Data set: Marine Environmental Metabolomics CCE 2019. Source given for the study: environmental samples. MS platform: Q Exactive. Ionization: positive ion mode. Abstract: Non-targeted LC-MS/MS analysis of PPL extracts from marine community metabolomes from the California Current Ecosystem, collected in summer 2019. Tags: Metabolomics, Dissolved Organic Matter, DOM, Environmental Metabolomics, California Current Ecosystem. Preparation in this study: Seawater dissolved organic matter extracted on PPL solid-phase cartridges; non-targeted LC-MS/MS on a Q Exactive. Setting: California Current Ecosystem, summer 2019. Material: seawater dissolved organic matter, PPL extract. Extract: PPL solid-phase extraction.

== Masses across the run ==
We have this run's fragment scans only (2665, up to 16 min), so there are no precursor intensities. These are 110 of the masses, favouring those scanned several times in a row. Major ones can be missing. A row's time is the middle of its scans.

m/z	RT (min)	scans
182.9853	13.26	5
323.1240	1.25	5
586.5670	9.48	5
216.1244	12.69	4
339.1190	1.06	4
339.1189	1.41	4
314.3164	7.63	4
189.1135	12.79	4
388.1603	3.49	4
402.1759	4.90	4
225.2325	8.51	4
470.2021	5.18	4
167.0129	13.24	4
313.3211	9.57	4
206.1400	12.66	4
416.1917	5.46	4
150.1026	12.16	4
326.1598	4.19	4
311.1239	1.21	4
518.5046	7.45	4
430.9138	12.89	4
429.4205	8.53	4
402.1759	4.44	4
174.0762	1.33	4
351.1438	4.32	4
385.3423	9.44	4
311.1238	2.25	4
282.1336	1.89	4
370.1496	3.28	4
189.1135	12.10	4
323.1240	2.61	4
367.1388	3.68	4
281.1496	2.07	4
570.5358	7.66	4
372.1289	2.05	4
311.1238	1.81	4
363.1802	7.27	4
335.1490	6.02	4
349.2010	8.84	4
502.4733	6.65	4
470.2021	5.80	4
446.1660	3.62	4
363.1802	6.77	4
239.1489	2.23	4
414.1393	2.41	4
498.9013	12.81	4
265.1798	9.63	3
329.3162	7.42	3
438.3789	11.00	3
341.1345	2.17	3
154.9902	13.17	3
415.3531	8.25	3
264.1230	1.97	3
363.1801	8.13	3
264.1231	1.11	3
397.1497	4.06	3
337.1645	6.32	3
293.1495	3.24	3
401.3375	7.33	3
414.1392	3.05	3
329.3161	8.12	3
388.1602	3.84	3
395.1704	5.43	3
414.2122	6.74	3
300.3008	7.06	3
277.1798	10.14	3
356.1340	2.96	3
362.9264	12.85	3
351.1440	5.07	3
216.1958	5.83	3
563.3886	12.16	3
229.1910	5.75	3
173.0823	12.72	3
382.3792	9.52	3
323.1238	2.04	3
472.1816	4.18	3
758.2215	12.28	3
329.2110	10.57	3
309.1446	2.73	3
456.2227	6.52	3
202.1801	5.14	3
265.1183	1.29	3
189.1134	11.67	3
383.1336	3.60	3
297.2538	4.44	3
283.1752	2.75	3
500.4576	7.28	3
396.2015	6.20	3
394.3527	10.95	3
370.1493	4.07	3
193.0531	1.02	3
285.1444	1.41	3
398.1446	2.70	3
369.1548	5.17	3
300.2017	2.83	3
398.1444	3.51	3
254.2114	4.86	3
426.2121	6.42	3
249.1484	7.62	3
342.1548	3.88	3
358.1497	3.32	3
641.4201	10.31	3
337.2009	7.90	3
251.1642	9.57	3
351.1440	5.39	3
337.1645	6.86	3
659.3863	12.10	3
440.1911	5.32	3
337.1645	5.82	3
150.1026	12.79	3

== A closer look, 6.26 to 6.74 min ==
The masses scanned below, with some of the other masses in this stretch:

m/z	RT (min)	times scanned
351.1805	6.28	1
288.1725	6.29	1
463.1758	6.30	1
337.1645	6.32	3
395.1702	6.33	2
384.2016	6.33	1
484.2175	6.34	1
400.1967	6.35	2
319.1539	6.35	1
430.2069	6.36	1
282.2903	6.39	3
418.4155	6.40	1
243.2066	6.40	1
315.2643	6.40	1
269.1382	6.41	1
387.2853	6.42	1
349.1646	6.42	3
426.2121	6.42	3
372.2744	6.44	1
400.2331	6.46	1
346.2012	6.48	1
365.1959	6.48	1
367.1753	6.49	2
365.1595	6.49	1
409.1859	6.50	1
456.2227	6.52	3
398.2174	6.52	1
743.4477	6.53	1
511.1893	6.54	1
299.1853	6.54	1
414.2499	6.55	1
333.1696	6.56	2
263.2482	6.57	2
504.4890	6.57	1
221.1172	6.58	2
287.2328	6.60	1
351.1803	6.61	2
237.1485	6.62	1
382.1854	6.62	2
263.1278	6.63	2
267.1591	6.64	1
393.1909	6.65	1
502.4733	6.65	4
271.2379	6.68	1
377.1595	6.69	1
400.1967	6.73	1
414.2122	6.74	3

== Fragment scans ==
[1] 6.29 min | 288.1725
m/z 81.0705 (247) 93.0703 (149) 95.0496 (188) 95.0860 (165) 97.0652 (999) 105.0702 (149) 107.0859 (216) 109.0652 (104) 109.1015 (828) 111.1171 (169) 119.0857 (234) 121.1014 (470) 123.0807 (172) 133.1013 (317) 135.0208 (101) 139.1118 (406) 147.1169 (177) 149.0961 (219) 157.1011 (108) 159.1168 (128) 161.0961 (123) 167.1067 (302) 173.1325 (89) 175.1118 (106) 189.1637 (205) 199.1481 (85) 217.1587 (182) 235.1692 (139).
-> By mass alone: 149.0961 C10H13O+, 147.1169 C11H15+, 139.1118 C9H15O+, 133.1013 C10H13+, 123.0807 C8H11O+, 121.1014 C9H13+, 119.0857 C9H11+, 111.1171 C8H15+, 109.1015 C8H13+, 109.0652 C7H9O+, 107.0859 C8H11+, 105.0702 C8H9+, 97.0652 C6H9O+, 95.0860 C7H11+, 95.0496 C6H7O+, 93.0703 C7H9+, 81.0705 C6H9+. Tentative formulas, best first: C14H27NO3P+, score 0.43.

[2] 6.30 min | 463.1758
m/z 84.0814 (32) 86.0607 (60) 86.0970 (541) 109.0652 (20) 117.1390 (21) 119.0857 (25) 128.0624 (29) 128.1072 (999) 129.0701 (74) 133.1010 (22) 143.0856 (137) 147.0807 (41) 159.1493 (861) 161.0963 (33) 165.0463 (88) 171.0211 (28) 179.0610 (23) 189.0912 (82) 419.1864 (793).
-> Ion formula probably C21H33Cl2N2O5+. (p = 0.72).
Fragment ions: m/z 86.0607 C4H8NO+; m/z 86.0970 C5H12N+; m/z 128.1072 C7H14NO+; m/z 129.0701 C10H9+; m/z 143.0856 C11H11+; m/z 147.0807 C10H11O+; m/z 159.1493 C8H19N2O+; m/z 165.0463 C10H10Cl+; m/z 189.0912 C12H13O2+; m/z 419.1864 C20H33Cl2N2O3+ (CO2 lost)

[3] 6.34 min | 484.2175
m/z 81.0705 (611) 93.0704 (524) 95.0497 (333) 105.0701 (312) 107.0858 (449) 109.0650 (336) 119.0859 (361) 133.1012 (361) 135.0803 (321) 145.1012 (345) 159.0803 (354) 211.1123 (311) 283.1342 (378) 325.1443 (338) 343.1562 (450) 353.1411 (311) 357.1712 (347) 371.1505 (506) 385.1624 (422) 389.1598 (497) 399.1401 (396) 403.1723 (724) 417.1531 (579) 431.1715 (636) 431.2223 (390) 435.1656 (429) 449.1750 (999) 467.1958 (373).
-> C23H34NO10+; most likely C23H30O10 as [M+NH4]+. No structure assigned. (p = 0.92).
Fragment ions: m/z 81.0705 C6H9+; m/z 93.0704 C7H9+; m/z 95.0497 C6H7O+; m/z 105.0701 C8H9+; m/z 107.0858 C8H11+; m/z 109.0650 C7H9O+; m/z 119.0859 C9H11+; m/z 133.1012 C10H13+; m/z 135.0803 C9H11O+; m/z 159.0803 C11H11O+; m/z 211.1123 C15H15O+; m/z 325.1443 C20H21O4+; m/z 357.1712 C21H25O5+; m/z 371.1505 C21H23O6+; m/z 389.1598 C21H25O7+; m/z 431.1715 C23H27O8+ (2 H2O + NH3 lost); m/z 435.1656 C22H27O9+

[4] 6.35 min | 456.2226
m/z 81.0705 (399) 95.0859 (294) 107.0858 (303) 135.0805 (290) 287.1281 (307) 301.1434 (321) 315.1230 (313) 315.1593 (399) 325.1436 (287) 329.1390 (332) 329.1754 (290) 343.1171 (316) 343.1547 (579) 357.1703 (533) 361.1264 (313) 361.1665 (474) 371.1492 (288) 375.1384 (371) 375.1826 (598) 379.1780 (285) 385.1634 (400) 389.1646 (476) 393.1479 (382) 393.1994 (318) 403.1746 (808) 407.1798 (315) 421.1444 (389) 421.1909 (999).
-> Composition C22H34NO9+; not identified further.

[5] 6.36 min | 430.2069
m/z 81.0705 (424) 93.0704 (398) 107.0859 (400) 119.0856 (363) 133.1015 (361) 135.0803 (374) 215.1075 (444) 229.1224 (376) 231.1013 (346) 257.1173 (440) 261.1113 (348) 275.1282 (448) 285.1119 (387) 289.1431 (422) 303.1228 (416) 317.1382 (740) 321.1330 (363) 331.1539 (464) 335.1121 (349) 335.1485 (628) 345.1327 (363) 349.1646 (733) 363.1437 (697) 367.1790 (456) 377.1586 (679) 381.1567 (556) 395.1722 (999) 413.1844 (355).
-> C20H32NO9+; most likely C20H28O9 as [M+NH4]+. No structure assigned.

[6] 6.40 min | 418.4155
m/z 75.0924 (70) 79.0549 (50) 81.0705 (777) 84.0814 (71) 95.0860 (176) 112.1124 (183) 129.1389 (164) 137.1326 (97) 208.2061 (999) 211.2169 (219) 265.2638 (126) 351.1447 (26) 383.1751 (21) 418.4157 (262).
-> C27H52N3+; most likely C27H51N3 as [M+H]+. No structure assigned. (p = 0.81).
Fragment ions: m/z 75.0924 C3H11N2+; m/z 79.0549 C6H7+; m/z 81.0705 C6H9+; m/z 84.0814 C5H10N+; m/z 95.0860 C7H11+; m/z 112.1124 C7H14N+; m/z 129.1389 C7H17N2+; m/z 137.1326 C10H17+; m/z 208.2061 C14H26N+; m/z 211.2169 C13H27N2+; m/z 265.2638 C17H33N2+ (C10H19N lost); m/z 418.4157 precursor

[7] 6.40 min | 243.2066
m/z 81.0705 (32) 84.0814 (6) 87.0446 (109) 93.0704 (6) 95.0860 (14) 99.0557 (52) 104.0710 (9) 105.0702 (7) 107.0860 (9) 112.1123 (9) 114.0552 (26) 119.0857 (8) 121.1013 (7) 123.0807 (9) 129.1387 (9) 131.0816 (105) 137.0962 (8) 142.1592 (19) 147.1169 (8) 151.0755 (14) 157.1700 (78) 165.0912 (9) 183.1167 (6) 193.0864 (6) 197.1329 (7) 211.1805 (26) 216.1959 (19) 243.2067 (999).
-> C13H27N2O2+; most likely C13H26N2O2 as [M+H]+. No structure assigned. (p = 0.86).
Fragment ions: m/z 81.0705 C6H9+ (C7H18N2O2 lost); m/z 84.0814 C5H10N+ (C8H17NO2 lost); m/z 87.0446 C4H7O2+ (C9H20N2 lost); m/z 93.0704 C7H9+; m/z 95.0860 C7H11+ (C6H16N2O2 lost); m/z 99.0557 C4H7N2O+ (C9H20O lost); m/z 104.0710 C4H10NO2+ (C9H17N lost); m/z 105.0702 C8H9+; m/z 107.0860 C8H11+; m/z 112.1123 C7H14N+ (C6H13NO2 lost); m/z 114.0552 C5H8NO2+ (C8H19N lost); m/z 119.0857 C9H11+; m/z 121.1013 C9H13+; m/z 123.0807 C8H11O+; m/z 129.1387 C7H17N2+ (C6H10O2 lost); m/z 131.0816 C5H11N2O2+ (C8H16 lost); m/z 142.1592 C9H20N+ (C4H7NO2 lost); m/z 147.1169 C11H15+; m/z 157.1700 C9H21N2+ (C4H6O2 lost); m/z 211.1805 C12H23N2O+ (CH4O lost); m/z 216.1959 C12H26NO2+ (HCN lost); m/z 243.2067 precursor

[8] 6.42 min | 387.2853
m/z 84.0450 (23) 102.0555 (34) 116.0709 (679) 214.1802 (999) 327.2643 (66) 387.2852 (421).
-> C20H39N2O5+; most likely C20H38N2O5 as [M+H]+. No structure assigned. (p = 0.86). Class: Carboxylic acids and derivatives.
Fragment ions: m/z 116.0709 C5H10NO2+; m/z 214.1802 C12H24NO2+ (C8H15NO3 lost); m/z 327.2643 C18H35N2O3+ (C2H4O2 lost); m/z 387.2852 precursor

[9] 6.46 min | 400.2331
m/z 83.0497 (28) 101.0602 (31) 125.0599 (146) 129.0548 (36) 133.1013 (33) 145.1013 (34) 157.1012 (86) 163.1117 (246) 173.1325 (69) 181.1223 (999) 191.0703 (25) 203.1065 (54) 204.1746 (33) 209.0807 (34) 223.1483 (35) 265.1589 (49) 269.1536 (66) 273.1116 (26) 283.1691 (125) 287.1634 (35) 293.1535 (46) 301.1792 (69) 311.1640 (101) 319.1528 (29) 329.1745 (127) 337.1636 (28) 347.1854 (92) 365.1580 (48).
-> C20H34NO7+; most likely C20H30O7 as [M+NH4]+. No structure assigned. This scan alone may not settle the call. (p = 0.88).
Fragment ions: m/z 125.0599 C7H9O2+; m/z 157.1012 C12H13+; m/z 163.1117 C11H15O+; m/z 173.1325 C13H17+; m/z 181.1223 C11H17O2+; m/z 203.1065 C13H15O2+; m/z 265.1589 C19H21O+; m/z 269.1536 C18H21O2+; m/z 347.1854 C20H27O5+ (2 H2O + NH3 lost)

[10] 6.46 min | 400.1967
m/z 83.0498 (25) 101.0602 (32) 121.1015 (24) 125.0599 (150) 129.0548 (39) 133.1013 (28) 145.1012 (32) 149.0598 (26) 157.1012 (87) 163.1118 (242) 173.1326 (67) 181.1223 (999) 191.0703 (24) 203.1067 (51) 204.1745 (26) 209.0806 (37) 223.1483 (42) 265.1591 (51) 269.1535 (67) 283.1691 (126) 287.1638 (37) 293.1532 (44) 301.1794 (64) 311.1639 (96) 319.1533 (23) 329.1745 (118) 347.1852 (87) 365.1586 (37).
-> C19H30NO8+; most likely C19H26O8 as [M+NH4]+. No structure assigned. (p = 0.92).
Fragment ions: m/z 125.0599 C7H9O2+; m/z 157.1012 C12H13+; m/z 163.1118 C11H15O+; m/z 173.1326 C13H17+; m/z 181.1223 C11H17O2+; m/z 203.1067 C13H15O2+ (C6H15NO6 lost); m/z 223.1483 C17H19+; m/z 269.1535 C18H21O2+

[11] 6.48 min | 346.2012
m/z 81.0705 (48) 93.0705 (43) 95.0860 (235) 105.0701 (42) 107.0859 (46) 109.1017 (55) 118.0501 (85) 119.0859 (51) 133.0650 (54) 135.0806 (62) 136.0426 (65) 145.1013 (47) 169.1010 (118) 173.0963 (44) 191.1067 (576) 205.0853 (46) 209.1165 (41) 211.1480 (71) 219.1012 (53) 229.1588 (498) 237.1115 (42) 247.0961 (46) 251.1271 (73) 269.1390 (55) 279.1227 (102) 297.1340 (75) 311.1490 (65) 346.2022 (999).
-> Composition C20H28NO4+; not identified further. (p = 0.98).
Fragment ions: m/z 81.0705 C6H9+; m/z 93.0705 C7H9+; m/z 95.0860 C7H11+; m/z 105.0701 C8H9+; m/z 107.0859 C8H11+; m/z 109.1017 C8H13+; m/z 118.0501 C4H8NO3+; m/z 119.0859 C9H11+; m/z 133.0650 C9H9O+; m/z 135.0806 C9H11O+; m/z 169.1010 C13H13+ (C7H15NO4 lost); m/z 173.0963 C12H13O+ (C8H15NO3 lost); m/z 191.1067 C12H15O2+ (C8H13NO2 lost); m/z 211.1480 C16H19+ (C4H9NO4 lost); m/z 229.1588 C16H21O+ (C4H7NO3 lost); m/z 346.2022 precursor

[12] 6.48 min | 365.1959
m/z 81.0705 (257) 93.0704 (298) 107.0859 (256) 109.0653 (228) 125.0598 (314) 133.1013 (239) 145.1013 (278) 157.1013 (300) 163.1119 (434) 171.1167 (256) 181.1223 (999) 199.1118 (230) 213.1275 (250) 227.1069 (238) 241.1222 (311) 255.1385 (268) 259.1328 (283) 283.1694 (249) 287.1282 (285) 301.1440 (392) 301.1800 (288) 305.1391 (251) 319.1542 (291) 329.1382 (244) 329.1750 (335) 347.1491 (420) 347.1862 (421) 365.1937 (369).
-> C20H29O6+; most likely C20H28O6 as [M+H]+. No structure assigned. (p = 0.77).
Fragment ions: m/z 81.0705 C6H9+; m/z 93.0704 C7H9+; m/z 107.0859 C8H11+; m/z 109.0653 C7H9O+; m/z 125.0598 C7H9O2+; m/z 133.1013 C10H13+; m/z 157.1013 C12H13+; m/z 163.1119 C11H15O+; m/z 171.1167 C13H15+ (C7H14O6 lost); m/z 181.1223 C11H17O2+ (C9H12O4 lost); m/z 199.1118 C14H15O+ (C6H14O5 lost); m/z 213.1275 C15H17O+ (C5H12O5 lost); m/z 255.1385 C17H19O2+; m/z 259.1328 C16H19O3+ (C4H10O3 lost); m/z 283.1694 C19H23O2+; m/z 287.1282 C17H19O4+; m/z 301.1440 C18H21O4+; m/z 301.1800 C19H25O3+ (CH2O2 + H2O lost); m/z 305.1391 C17H21O5+ (C3H8O lost); m/z 319.1542 C18H23O5+ (C2H6O lost); m/z 329.1750 C20H25O4+ (2 H2O lost); m/z 347.1862 C20H27O5+ (H2O lost); m/z 365.1937 precursor

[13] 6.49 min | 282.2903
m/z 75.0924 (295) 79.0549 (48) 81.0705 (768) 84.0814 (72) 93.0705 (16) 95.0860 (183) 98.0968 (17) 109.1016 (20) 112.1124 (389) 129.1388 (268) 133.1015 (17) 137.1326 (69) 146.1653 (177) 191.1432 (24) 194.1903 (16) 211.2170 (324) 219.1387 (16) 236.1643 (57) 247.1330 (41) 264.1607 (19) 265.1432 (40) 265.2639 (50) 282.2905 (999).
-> C17H36N3+; most likely C17H35N3 as [M+H]+. No structure assigned. (p = 0.98).
Fragment ions: m/z 75.0924 C3H11N2+; m/z 79.0549 C6H7+; m/z 81.0705 C6H9+; m/z 84.0814 C5H10N+ (C12H26N2 lost); m/z 95.0860 C7H11+ (C10H25N3 lost); m/z 112.1124 C7H14N+ (C10H22N2 lost); m/z 129.1388 C7H17N2+ (C10H19N lost); m/z 137.1326 C10H17+ (C7H19N3 lost); m/z 146.1653 C7H20N3+ (C10H16 lost); m/z 211.2170 C13H27N2+ (C4H9N lost); m/z 265.2639 C17H33N2+ (NH3 lost); m/z 282.2905 precursor
Chance of each structure for C17H35N3 [M+H]+: 0.08 CC(C)=CCCC(C)=CCNCCCNCCCCN (in silico); 0.06 CC(C)=CCCC(C)=CCNCCCCNCCCN (in silico); 0.86 none of these

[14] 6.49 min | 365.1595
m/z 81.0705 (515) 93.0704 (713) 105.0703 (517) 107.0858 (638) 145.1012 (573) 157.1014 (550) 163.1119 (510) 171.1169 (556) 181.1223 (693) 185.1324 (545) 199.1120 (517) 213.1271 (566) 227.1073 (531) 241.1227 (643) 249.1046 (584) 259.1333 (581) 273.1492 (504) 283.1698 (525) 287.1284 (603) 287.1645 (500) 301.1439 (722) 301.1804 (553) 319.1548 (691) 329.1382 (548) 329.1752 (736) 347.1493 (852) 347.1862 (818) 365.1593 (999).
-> C19H25O7+; most likely C19H24O7 as [M+H]+. No structure assigned. (p = 0.87).
Fragment ions: m/z 81.0705 C6H9+; m/z 93.0704 C7H9+; m/z 105.0703 C8H9+; m/z 107.0858 C8H11+; m/z 157.1014 C12H13+; m/z 163.1119 C11H15O+; m/z 171.1169 C13H15+ (C6H10O7 lost); m/z 181.1223 C11H17O2+ (C8H8O5 lost); m/z 185.1324 C14H17+ (C5H8O7 lost); m/z 199.1120 C14H15O+ (C5H10O6 lost); m/z 213.1271 C15H17O+ (C4H8O6 lost); m/z 227.1073 C15H15O2+ (C4H10O5 lost); m/z 241.1227 C16H17O2+ (C3H8O5 lost); m/z 259.1333 C16H19O3+ (C3H6O4 lost); m/z 273.1492 C17H21O3+ (C2H4O4 lost); m/z 287.1284 C17H19O4+ (C2H6O3 lost); m/z 287.1645 C18H23O3+ (CH2O4 lost); m/z 301.1439 C18H21O4+ (CH2O2 + H2O lost); m/z 319.1548 C18H23O5+ (CH2O2 lost); m/z 347.1493 C19H23O6+ (H2O lost); m/z 365.1593 precursor

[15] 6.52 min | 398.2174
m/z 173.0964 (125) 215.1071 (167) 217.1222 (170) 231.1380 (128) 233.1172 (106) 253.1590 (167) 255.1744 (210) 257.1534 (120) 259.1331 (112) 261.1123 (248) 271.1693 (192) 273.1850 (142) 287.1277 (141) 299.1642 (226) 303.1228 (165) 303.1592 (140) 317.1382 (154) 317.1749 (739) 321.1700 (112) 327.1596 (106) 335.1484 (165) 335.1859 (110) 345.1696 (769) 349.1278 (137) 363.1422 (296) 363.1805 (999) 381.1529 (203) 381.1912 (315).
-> C20H32NO7+; most likely C20H28O7 as [M+NH4]+. No structure assigned. (p = 0.98).
Fragment ions: m/z 173.0964 C12H13O+; m/z 215.1071 C14H15O2+; m/z 217.1222 C14H17O2+ (C6H15NO5 lost); m/z 231.1380 C15H19O2+ (C5H13NO5 lost); m/z 233.1172 C14H17O3+ (C6H15NO4 lost); m/z 253.1590 C18H21O+; m/z 255.1744 C18H23O+; m/z 271.1693 C18H23O2+; m/z 273.1850 C18H25O2+ (C2H7NO5 lost); m/z 287.1277 C17H19O4+; m/z 299.1642 C19H23O3+; m/z 303.1228 C17H19O5+; m/z 303.1592 C18H23O4+; m/z 317.1749 C19H25O4+; m/z 321.1700 C18H25O5+ (C2H7NO2 lost); m/z 327.1596 C20H23O4+; m/z 335.1859 C19H27O5+ (CH5NO2 lost); m/z 363.1805 C20H27O6+ (H2O + NH3 lost); m/z 381.1912 C20H29O7+ (NH3 lost)

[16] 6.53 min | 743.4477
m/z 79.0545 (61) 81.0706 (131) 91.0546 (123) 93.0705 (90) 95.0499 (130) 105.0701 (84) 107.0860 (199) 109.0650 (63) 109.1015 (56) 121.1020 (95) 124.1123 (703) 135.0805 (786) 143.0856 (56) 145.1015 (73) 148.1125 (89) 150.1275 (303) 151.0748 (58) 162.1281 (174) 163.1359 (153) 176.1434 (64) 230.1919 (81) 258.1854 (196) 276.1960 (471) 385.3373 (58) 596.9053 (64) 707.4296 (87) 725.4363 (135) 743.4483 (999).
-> Neutral losses: 2 H2O to 707.4296. Tentative formulas, best first: C41H63N2O10+, score 0.56. Top candidate: [M+H]+ of C41H62N2O10. Assuming C41H63N2O10+: peaks explained: 707.4296 C41H59N2O8+, 276.1960 C17H26NO2+, 258.1854 C17H24NO+, 230.1919 C16H24N+, 176.1434 C12H18N+, 162.1281 C11H16N+, 150.1275 C10H16N+, 148.1125 C10H14N+, 143.0856 C11H11+, 135.0805 C9H11O+, 124.1123 C8H14N+, 121.1020 C9H13+, 109.1015 C8H13+, 109.0650 C7H9O+, 107.0860 C8H11+, 105.0701 C8H9+, 95.0499 C6H7O+, 93.0705 C7H9+, 91.0546 C7H7+, 81.0706 C6H9+, 79.0545 C6H7+.

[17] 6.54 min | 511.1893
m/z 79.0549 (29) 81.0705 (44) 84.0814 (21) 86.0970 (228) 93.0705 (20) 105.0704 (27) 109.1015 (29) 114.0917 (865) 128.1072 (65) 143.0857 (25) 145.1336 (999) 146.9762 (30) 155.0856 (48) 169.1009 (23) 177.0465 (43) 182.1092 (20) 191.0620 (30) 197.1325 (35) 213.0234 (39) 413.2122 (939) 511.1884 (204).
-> By mass alone: 145.1336 C7H17N2O+, 128.1072 C7H14NO+, 114.0917 C6H12NO+, 86.0970 C5H12N+. Commonly read as 86.0970 (leucine or isoleucine immonium), though other structures fit.

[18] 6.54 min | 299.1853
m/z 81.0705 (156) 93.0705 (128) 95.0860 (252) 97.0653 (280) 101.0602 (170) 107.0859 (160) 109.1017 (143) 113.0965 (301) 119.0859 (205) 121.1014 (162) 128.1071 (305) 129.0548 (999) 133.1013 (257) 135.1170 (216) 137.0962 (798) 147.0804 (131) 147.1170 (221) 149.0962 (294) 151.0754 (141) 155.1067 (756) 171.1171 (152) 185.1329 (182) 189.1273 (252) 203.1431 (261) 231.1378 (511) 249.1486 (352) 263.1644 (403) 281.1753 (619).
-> Composition C16H27O5+; not identified further. (p = 1.00).
Fragment ions: m/z 81.0705 C6H9+; m/z 93.0705 C7H9+; m/z 95.0860 C7H11+; m/z 97.0653 C6H9O+; m/z 101.0602 C5H9O2+ (C11H18O3 lost); m/z 107.0859 C8H11+ (C8H16O5 lost); m/z 109.1017 C8H13+ (C8H14O5 lost); m/z 113.0965 C7H13O+ (C9H14O4 lost); m/z 119.0859 C9H11+ (C7H16O5 lost); m/z 121.1014 C9H13+ (C7H14O5 lost); m/z 129.0548 C6H9O3+ (C10H18O2 lost); m/z 133.1013 C10H13+ (C6H14O5 lost); m/z 135.1170 C10H15+ (C6H12O5 lost); m/z 137.0962 C9H13O+ (C7H14O4 lost); m/z 147.0804 C10H11O+; m/z 147.1170 C11H15+ (C5H12O5 lost); m/z 149.0962 C10H13O+ (C6H14O4 lost); m/z 151.0754 C9H11O2+ (C7H16O3 lost); m/z 155.1067 C9H15O2+ (C7H12O3 lost); m/z 171.1171 C13H15+; m/z 185.1329 C14H17+; m/z 189.1273 C13H17O+; m/z 203.1431 C14H19O+; m/z 231.1378 C15H19O2+; m/z 249.1486 C15H21O3+; m/z 263.1644 C16H23O3+ (2 H2O lost); m/z 281.1753 C16H25O4+ (H2O lost)

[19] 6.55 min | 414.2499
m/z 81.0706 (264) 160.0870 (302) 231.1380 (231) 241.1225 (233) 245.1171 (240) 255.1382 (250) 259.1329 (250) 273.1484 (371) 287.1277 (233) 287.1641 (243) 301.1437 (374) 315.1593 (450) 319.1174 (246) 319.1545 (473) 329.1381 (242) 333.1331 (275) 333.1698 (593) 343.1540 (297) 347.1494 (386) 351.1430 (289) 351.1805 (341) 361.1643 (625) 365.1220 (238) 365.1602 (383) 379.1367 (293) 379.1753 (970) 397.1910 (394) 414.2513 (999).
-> By mass alone: 160.0870 C9H10N3+, 81.0706 C6H9+.

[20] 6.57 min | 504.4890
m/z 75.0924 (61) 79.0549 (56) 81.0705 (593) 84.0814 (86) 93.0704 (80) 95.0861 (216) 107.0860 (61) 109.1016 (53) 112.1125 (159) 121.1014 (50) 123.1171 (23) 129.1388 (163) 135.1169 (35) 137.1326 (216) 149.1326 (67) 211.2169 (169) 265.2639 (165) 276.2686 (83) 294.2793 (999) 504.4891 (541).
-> Ion formula probably C32H62N3O+. This ion alone may not settle the call. (p = 0.75).
Fragment ions: m/z 75.0924 C3H11N2+; m/z 79.0549 C6H7+; m/z 81.0705 C6H9+; m/z 84.0814 C5H10N+; m/z 93.0704 C7H9+; m/z 95.0861 C7H11+; m/z 107.0860 C8H11+; m/z 109.1016 C8H13+; m/z 112.1125 C7H14N+; m/z 121.1014 C9H13+; m/z 129.1388 C7H17N2+; m/z 137.1326 C10H17+; m/z 149.1326 C11H17+; m/z 211.2169 C13H27N2+; m/z 265.2639 C17H33N2+; m/z 276.2686 C19H34N+; m/z 294.2793 C19H36NO+; m/z 504.4891 precursor

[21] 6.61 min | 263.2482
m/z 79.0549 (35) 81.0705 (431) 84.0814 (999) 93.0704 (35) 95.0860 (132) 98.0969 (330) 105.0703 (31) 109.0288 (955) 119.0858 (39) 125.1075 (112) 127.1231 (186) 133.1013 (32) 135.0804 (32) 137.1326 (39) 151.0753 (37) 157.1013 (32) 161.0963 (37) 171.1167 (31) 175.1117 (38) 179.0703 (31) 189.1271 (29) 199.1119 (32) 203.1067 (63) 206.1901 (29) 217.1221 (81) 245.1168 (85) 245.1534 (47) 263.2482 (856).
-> Composition C17H31N2+; not identified further. (p = 0.99).
Fragment ions: m/z 81.0705 C6H9+ (C11H22N2 lost); m/z 84.0814 C5H10N+ (C12H21N lost); m/z 95.0860 C7H11+ (C10H20N2 lost); m/z 98.0969 C6H12N+ (C11H19N lost); m/z 125.1075 C7H13N2+ (C10H18 lost); m/z 127.1231 C7H15N2+ (C10H16 lost); m/z 263.2482 precursor

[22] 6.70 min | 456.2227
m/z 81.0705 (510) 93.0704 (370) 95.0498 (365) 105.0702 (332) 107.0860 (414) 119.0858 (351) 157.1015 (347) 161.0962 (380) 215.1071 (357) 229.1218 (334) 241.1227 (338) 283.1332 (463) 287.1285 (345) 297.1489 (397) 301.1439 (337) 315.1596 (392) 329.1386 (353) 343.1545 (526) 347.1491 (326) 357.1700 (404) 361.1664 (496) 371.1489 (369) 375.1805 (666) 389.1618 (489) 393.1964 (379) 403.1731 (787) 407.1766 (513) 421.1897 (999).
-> Composition C22H34NO9+; not identified further. (p = 1.00).
Fragment ions: m/z 81.0705 C6H9+; m/z 93.0704 C7H9+; m/z 95.0498 C6H7O+; m/z 105.0702 C8H9+; m/z 107.0860 C8H11+; m/z 119.0858 C9H11+; m/z 157.1015 C12H13+; m/z 161.0962 C11H13O+; m/z 215.1071 C14H15O2+; m/z 241.1227 C16H17O2+; m/z 297.1489 C19H21O3+; m/z 315.1596 C19H23O4+; m/z 329.1386 C19H21O5+; m/z 343.1545 C20H23O5+; m/z 347.1491 C19H23O6+; m/z 357.1700 C21H25O5+; m/z 361.1664 C20H25O6+; m/z 375.1805 C21H27O6+; m/z 389.1618 C21H25O7+

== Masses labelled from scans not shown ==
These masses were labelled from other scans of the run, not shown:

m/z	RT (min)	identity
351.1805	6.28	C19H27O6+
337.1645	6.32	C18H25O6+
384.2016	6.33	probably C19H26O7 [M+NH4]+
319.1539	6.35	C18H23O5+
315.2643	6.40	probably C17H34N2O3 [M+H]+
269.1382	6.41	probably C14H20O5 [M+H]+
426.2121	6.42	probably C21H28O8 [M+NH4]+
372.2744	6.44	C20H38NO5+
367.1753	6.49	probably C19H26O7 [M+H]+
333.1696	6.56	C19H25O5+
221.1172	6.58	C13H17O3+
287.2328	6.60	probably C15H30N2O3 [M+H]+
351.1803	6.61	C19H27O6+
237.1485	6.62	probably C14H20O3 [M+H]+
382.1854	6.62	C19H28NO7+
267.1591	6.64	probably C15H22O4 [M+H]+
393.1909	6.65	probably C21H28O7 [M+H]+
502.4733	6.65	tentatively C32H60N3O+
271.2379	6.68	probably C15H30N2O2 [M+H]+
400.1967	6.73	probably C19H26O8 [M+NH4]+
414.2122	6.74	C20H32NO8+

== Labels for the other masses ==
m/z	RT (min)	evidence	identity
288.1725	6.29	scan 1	unlabelled
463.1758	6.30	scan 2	tentatively C21H33Cl2N2O5+
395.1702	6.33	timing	probably [M+H-H2O]+ of the molecule that gives 430.2069 (C20H28O9)
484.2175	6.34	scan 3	probably C23H30O10 [M+NH4]+
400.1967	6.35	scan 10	probably C19H26O8 [M+NH4]+
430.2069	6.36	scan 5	probably C20H28O9 [M+NH4]+
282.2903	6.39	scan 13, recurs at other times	probably C17H35N3 [M+H]+ (perhaps background, or a peak's tail)
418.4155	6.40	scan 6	probably C27H51N3 [M+H]+
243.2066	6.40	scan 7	probably C13H26N2O2 [M+H]+
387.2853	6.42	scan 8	probably C20H38N2O5 [M+H]+
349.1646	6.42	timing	probably [M+H-H2O]+ of the molecule that gives 367.1753 (C19H26O7)
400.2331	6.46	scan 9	probably C20H30O7 [M+NH4]+
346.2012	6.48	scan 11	C20H28NO4+
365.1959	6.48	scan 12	probably C20H28O6 [M+H]+
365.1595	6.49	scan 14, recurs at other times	probably C19H24O7 [M+H]+ (perhaps background, or a peak's tail)
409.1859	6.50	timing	probably [M+H]+ of the molecule that gives 426.2121 (C21H28O8)
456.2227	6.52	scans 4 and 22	probably C22H34NO9+
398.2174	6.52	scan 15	probably C20H28O7 [M+NH4]+
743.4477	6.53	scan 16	unlabelled
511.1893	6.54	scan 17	unlabelled
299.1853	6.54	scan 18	C16H27O5+
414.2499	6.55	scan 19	unlabelled
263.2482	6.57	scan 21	C17H31N2+
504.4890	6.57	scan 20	tentatively C32H62N3O+
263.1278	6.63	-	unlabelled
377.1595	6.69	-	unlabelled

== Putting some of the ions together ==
- At 6.36 min, 2 masses probably come from one molecule, C20H28O9: 430.2069 [M+NH4]+ and 395.1702 [M+H-H2O]+.
- At 6.42 min, 2 masses probably come from one molecule, C21H28O8: 426.2121 [M+NH4]+ and 409.1859 [M+H]+.
- At 6.49 min, 2 masses probably come from one molecule, C19H26O7: 367.1753 [M+H]+ and 349.1646 [M+H-H2O]+.